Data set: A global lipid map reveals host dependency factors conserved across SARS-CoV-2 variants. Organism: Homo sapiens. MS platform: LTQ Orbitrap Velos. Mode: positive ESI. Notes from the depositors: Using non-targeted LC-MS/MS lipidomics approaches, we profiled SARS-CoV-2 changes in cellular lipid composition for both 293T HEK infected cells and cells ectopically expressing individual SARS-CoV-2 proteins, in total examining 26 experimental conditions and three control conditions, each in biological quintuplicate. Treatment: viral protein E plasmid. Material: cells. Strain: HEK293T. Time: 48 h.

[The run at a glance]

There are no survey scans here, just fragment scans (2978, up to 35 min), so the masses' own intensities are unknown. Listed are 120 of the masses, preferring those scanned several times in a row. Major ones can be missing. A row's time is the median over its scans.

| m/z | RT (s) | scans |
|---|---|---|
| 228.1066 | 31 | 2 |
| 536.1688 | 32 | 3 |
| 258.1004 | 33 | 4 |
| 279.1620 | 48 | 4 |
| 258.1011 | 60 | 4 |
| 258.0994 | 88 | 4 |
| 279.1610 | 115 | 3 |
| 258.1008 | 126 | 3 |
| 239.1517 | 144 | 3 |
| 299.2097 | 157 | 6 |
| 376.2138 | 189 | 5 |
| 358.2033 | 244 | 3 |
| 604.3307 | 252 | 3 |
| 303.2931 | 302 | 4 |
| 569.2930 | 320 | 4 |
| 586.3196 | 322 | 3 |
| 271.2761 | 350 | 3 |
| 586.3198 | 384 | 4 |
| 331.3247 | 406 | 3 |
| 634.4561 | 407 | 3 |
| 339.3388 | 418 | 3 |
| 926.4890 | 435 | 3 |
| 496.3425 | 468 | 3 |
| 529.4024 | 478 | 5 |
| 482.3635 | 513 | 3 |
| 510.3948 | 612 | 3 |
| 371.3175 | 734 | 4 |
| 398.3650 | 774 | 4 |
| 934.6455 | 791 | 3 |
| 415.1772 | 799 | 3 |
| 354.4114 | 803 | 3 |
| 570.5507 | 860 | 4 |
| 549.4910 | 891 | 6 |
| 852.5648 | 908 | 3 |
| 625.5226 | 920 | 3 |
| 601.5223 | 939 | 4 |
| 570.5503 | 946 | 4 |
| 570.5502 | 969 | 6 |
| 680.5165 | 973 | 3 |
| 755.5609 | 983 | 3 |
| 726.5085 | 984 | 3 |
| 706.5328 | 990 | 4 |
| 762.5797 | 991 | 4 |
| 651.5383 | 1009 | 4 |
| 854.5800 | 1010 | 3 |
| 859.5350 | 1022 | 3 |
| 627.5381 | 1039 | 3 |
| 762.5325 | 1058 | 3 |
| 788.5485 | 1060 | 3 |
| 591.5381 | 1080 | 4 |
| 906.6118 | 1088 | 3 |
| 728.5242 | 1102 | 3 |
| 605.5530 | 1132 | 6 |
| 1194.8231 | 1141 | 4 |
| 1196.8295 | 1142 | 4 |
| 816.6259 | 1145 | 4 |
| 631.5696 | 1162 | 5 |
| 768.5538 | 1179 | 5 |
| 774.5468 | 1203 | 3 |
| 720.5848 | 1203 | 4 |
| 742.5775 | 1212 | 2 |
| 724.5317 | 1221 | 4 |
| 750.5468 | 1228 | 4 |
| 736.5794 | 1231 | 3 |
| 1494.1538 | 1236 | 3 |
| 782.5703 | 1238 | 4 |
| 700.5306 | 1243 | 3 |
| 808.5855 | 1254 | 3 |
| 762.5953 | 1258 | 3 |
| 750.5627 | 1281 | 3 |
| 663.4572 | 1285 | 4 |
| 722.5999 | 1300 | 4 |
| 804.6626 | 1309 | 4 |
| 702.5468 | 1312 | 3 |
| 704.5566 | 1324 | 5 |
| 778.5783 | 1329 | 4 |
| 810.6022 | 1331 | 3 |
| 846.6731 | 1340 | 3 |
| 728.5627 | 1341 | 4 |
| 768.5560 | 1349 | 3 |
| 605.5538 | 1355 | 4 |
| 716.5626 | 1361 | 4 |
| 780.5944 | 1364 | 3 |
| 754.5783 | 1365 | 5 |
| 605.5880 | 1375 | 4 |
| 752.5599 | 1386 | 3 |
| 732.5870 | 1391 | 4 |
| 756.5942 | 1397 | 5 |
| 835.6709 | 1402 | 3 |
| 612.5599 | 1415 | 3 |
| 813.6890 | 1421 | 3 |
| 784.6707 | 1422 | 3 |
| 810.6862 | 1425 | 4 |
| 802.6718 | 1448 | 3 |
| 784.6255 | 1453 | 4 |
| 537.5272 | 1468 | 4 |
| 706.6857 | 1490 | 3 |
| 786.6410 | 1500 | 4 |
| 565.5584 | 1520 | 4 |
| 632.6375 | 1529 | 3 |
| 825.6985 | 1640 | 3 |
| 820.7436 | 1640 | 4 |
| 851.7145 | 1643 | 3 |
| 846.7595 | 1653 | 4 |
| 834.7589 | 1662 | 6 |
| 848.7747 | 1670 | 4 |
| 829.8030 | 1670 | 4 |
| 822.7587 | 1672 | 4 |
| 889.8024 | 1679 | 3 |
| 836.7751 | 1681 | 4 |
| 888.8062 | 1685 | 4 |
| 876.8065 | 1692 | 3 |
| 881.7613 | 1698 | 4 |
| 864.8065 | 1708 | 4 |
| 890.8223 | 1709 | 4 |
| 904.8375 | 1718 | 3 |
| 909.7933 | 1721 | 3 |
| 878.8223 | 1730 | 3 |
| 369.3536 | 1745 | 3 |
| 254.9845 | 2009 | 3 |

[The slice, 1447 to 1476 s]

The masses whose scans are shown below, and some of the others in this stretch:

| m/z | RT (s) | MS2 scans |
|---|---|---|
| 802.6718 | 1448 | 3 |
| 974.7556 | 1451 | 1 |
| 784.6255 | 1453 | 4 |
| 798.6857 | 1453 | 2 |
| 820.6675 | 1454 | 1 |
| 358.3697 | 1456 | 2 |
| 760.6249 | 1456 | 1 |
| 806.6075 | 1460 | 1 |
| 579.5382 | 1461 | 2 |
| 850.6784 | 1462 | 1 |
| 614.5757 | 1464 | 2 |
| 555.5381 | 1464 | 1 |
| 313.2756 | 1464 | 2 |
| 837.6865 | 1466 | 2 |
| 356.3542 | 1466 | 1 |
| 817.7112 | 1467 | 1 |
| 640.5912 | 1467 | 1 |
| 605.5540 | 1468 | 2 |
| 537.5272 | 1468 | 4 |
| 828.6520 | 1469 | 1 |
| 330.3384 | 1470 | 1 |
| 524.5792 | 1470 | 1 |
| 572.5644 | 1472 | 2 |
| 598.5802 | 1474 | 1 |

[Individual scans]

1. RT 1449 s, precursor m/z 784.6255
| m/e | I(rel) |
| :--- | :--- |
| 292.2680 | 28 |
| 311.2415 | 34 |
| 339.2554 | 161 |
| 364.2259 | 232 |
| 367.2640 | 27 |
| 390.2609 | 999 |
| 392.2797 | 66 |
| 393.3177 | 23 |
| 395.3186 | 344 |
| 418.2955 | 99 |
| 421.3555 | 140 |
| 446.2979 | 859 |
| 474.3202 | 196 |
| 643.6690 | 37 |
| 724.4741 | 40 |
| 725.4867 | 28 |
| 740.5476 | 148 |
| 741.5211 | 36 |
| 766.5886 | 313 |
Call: Ion formula C45H87NO7P+; adduct and structure open. A better scan would help confirm this.

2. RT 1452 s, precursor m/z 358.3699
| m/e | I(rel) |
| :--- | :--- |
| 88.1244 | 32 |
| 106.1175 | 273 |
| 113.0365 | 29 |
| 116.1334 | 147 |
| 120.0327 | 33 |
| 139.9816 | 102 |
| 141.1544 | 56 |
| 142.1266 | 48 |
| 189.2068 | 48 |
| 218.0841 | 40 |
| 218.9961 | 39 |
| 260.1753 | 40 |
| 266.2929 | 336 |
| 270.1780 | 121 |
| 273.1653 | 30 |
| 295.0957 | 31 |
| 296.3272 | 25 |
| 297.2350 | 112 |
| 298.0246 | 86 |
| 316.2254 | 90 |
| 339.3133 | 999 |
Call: Ion formula probably C22H48NO2+.

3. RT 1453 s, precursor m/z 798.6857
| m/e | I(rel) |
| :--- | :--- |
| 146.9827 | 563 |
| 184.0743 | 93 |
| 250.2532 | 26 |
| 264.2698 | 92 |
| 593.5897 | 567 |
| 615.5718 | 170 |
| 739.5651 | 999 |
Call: Ion formula probably C47H92NO8+. A better scan would help confirm this.

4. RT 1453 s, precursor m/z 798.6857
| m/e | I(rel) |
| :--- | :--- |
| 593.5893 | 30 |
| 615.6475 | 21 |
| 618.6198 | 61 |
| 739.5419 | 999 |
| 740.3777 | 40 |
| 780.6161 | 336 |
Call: Ion formula probably C47H92NO8+. A better scan would help confirm this. Much of the strong signal is not assigned to this ion.

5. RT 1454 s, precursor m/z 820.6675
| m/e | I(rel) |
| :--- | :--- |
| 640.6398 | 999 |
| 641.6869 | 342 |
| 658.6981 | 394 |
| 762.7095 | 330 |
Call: Ion formula probably C47H91NNaO8+. This ion alone may not settle the call. (p = 0.72).
Peak assignments: m/z 640.6398 C42H83NNaO+

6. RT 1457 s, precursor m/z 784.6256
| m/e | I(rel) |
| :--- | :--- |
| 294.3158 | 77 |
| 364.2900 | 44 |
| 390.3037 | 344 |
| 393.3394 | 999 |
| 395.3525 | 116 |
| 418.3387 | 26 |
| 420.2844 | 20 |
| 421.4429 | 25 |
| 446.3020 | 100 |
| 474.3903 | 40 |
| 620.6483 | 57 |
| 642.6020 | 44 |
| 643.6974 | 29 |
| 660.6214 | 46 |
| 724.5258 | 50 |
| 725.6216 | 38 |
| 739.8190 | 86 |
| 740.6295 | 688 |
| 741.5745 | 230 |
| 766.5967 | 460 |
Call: Ion C45H87NO7P+, likely [M+H]+ of C45H86NO7P; structure open.

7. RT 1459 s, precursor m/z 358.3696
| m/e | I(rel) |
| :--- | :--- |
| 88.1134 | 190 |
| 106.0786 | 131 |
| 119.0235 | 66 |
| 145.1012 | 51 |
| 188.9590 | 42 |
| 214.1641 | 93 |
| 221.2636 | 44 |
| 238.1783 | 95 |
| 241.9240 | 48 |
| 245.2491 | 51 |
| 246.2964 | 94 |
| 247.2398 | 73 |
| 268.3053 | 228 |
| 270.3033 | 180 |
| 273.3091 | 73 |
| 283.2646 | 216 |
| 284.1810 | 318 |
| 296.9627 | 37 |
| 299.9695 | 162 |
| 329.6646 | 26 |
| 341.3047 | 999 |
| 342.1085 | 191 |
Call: Ion formula probably C22H48NO2+.

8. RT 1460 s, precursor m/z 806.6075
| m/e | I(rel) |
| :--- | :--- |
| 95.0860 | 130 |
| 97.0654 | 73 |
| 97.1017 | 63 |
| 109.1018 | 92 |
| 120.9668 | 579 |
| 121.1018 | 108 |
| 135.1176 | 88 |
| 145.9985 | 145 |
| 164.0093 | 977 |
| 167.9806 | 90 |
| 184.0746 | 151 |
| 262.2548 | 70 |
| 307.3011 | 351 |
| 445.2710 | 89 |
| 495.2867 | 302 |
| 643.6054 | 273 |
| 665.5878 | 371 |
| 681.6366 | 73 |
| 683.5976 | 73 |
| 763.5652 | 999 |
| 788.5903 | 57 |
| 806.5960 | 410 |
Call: Ion formula probably C45H86NNaO7P+. (p = 0.65). Likely class: Glycerophospholipids.
Peak assignments: m/z 95.0860 C7H11+; m/z 97.0654 C6H9O+; m/z 97.1017 C7H13+; m/z 109.1018 C8H13+; m/z 121.1018 C9H13+; m/z 135.1176 C10H15+; m/z 145.9985 C2H6NNaO3P+; m/z 164.0093 C2H8NNaO4P+; m/z 262.2548 C18H32N+; m/z 307.3011 C21H39O+; m/z 445.2710 C21H43NaO6P+; m/z 495.2867 C25H45NaO6P+; m/z 665.5878 C43H78NaO3+; m/z 681.6366 C43H86O3P+; m/z 683.5976 C43H80NaO4+; m/z 763.5652 C43H81NaO7P+ (C2H5N lost)

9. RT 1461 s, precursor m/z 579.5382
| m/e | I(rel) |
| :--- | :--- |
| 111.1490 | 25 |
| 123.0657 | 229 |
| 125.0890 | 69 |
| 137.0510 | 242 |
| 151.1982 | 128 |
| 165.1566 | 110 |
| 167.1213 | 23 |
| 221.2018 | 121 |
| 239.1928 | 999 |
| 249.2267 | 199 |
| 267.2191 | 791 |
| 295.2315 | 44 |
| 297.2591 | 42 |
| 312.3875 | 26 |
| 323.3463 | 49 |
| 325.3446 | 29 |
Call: Ion formula C37H71O4+; adduct and structure open. A better scan would help confirm this. Much of the strong signal is not assigned to this ion.

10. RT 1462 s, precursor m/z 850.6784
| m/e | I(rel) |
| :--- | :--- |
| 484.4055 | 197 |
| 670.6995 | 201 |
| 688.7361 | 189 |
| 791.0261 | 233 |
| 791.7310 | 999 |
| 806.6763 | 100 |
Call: Ion formula probably C48H93NNaO9+. This ion alone may not settle the call.

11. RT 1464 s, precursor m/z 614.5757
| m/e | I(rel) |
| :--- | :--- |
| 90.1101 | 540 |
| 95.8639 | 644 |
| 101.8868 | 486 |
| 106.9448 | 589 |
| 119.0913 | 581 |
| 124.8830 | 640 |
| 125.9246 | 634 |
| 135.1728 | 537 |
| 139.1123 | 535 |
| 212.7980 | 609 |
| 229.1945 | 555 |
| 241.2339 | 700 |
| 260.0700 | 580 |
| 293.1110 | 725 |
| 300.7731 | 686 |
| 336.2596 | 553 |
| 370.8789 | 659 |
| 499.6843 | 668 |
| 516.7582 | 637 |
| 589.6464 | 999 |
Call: Ion formula probably C37H76NO5+. A better scan would help confirm this.

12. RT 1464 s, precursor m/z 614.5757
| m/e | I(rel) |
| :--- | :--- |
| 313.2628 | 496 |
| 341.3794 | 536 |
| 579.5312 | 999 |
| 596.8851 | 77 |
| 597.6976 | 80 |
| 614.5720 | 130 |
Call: Ion formula probably C37H76NO5+. A better scan would help confirm this. (p = 0.76).
Peak assignments: m/z 341.3794 C23H49O+; m/z 614.5720 C37H76NO5+ precursor

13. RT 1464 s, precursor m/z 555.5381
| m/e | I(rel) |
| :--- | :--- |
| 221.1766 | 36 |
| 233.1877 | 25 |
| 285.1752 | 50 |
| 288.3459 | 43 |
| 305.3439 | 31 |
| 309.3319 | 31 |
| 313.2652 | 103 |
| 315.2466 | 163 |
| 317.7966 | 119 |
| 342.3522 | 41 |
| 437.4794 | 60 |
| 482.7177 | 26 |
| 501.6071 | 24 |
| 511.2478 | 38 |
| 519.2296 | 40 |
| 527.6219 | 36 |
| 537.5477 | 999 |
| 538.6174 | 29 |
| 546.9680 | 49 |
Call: Ion formula probably C35H71O4+. This ion alone may not settle the call. Much of the strong signal is not assigned to this ion.

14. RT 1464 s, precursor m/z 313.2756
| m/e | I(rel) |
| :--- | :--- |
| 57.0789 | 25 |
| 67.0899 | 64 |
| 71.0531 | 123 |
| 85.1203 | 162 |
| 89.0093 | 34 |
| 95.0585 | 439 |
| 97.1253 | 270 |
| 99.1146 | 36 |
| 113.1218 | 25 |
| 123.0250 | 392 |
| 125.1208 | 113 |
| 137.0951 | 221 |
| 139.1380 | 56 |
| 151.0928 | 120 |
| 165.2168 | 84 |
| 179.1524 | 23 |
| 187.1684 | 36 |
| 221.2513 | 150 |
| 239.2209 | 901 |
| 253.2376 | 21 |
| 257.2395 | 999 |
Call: Ion formula C19H37O3+; adduct and structure open. A better scan would help confirm this. Much of the strong signal is not assigned to this ion.

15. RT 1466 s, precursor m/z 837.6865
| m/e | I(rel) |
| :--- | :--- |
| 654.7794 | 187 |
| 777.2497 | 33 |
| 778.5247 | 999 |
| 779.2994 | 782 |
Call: Ion formula C47H95N2NaO6P+; adduct and structure open. A better scan would help confirm this. Much of the strong signal is not assigned to this ion.

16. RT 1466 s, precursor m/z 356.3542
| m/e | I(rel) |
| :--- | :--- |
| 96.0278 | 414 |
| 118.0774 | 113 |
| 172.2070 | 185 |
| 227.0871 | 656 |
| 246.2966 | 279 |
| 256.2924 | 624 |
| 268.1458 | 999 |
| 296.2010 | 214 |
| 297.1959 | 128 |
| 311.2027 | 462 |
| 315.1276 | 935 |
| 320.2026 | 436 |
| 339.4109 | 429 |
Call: Ion formula C22H46NO2+; adduct and structure open. Much of the strong signal is not assigned to this ion.

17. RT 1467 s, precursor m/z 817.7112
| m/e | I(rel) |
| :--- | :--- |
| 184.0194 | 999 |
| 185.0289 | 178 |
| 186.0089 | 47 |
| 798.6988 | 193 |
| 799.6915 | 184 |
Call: Ion formula probably C47H96N2O6P+. The selected precursor is its M+2 isotope peak.

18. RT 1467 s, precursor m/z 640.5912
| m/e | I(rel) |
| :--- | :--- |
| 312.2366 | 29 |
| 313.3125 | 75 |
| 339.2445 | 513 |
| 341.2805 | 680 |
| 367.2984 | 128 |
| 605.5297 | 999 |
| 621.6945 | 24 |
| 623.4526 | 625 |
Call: Ion formula probably C39H78NO5+. A better scan would help confirm this. Much of the strong signal is not assigned to this ion.

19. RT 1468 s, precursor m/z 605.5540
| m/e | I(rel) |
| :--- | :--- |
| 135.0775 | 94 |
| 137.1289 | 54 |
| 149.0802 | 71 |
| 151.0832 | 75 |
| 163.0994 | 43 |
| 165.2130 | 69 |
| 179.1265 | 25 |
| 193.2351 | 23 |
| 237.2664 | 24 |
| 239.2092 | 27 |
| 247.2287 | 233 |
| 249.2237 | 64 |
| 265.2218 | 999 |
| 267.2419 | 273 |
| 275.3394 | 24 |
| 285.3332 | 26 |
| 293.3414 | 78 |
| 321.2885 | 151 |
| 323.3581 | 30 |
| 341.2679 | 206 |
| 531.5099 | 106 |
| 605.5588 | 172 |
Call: Ion formula C39H73O4+; adduct and structure open. A better scan would help confirm this. Much of the strong signal is not assigned to this ion.

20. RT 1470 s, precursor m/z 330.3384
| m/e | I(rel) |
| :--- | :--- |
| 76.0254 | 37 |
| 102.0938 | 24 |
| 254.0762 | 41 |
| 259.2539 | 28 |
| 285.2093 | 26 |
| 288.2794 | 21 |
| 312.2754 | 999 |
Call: Ion formula probably C20H44NO2+. Much of the strong signal is not assigned to this ion.

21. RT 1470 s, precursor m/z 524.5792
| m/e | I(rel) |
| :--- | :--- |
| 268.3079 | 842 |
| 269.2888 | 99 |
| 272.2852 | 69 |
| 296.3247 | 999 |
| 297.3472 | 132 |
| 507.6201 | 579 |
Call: Ion formula probably C35H74NO+. A better scan would help confirm this.

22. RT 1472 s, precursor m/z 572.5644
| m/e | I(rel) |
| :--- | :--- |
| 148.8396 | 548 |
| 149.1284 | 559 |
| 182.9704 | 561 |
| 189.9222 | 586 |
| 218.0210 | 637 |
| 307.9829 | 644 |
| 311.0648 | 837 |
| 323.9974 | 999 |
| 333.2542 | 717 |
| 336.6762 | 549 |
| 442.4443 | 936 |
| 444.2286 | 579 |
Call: Ion formula probably C35H74NO4+. A better scan would help confirm this.

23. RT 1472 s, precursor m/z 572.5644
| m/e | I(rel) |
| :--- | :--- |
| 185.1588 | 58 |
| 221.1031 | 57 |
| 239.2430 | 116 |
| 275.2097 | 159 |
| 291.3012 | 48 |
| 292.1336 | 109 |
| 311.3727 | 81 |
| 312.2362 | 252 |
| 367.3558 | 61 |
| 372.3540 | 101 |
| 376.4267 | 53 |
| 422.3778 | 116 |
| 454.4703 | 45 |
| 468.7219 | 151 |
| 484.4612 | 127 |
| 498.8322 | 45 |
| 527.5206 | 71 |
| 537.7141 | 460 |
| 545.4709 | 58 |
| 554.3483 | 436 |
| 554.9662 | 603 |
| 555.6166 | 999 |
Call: Ion formula probably C35H74NO4+. A better scan would help confirm this.

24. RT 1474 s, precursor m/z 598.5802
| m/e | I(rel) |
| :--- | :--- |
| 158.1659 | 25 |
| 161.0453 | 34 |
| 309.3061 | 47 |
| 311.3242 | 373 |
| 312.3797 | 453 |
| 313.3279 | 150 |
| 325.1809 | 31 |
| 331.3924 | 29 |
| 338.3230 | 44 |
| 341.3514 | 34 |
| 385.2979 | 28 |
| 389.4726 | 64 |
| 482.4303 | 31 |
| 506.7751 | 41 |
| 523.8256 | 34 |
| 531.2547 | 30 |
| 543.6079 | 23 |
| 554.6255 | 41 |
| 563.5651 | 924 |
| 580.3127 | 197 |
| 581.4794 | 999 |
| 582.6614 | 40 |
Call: Ion formula probably C37H76NO4+. Much of the strong signal is not assigned to this ion.

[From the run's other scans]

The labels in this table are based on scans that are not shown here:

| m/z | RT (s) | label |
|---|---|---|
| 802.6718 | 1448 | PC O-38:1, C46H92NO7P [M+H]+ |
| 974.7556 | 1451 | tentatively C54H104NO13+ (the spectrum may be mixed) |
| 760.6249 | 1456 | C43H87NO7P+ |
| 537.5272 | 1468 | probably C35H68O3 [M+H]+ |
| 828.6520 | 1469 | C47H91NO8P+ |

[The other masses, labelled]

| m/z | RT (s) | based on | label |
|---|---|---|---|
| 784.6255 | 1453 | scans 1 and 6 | probably C45H86NO7P [M+H]+ |
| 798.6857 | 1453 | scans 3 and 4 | tentatively C47H92NO8+ |
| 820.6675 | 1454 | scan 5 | tentatively C47H91NNaO8+ |
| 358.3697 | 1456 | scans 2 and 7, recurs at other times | tentatively C22H48NO2+ (perhaps background, or a peak's tail) |
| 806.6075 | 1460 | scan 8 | tentatively C45H86NNaO7P+ |
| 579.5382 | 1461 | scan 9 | probably C37H71O4+ (the spectrum may be mixed) |
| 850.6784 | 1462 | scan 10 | tentatively C48H93NNaO9+ |
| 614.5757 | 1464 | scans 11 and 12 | tentatively C37H76NO5+ |
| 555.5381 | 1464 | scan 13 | tentatively C35H71O4+ (the spectrum may be mixed) |
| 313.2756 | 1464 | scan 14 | probably C19H37O3+ (the spectrum may be mixed) |
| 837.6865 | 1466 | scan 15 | probably C47H95N2NaO6P+ (the spectrum may be mixed) |
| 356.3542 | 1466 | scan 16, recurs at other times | probably C22H46NO2+ (the spectrum may be mixed) (perhaps background, or a peak's tail) |
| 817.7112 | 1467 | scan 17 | perhaps an isotope peak of C47H96N2O6P+ |
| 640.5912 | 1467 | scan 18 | tentatively C39H78NO5+ (the spectrum may be mixed) |
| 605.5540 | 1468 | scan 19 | probably C39H73O4+ (the spectrum may be mixed) |
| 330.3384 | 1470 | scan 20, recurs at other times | tentatively C20H44NO2+ (the spectrum may be mixed) (perhaps background, or a peak's tail) |
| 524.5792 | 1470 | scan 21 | tentatively C35H74NO+ |
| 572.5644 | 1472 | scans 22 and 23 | tentatively C35H74NO4+ |
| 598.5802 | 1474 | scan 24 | tentatively C37H76NO4+ (the spectrum may be mixed) |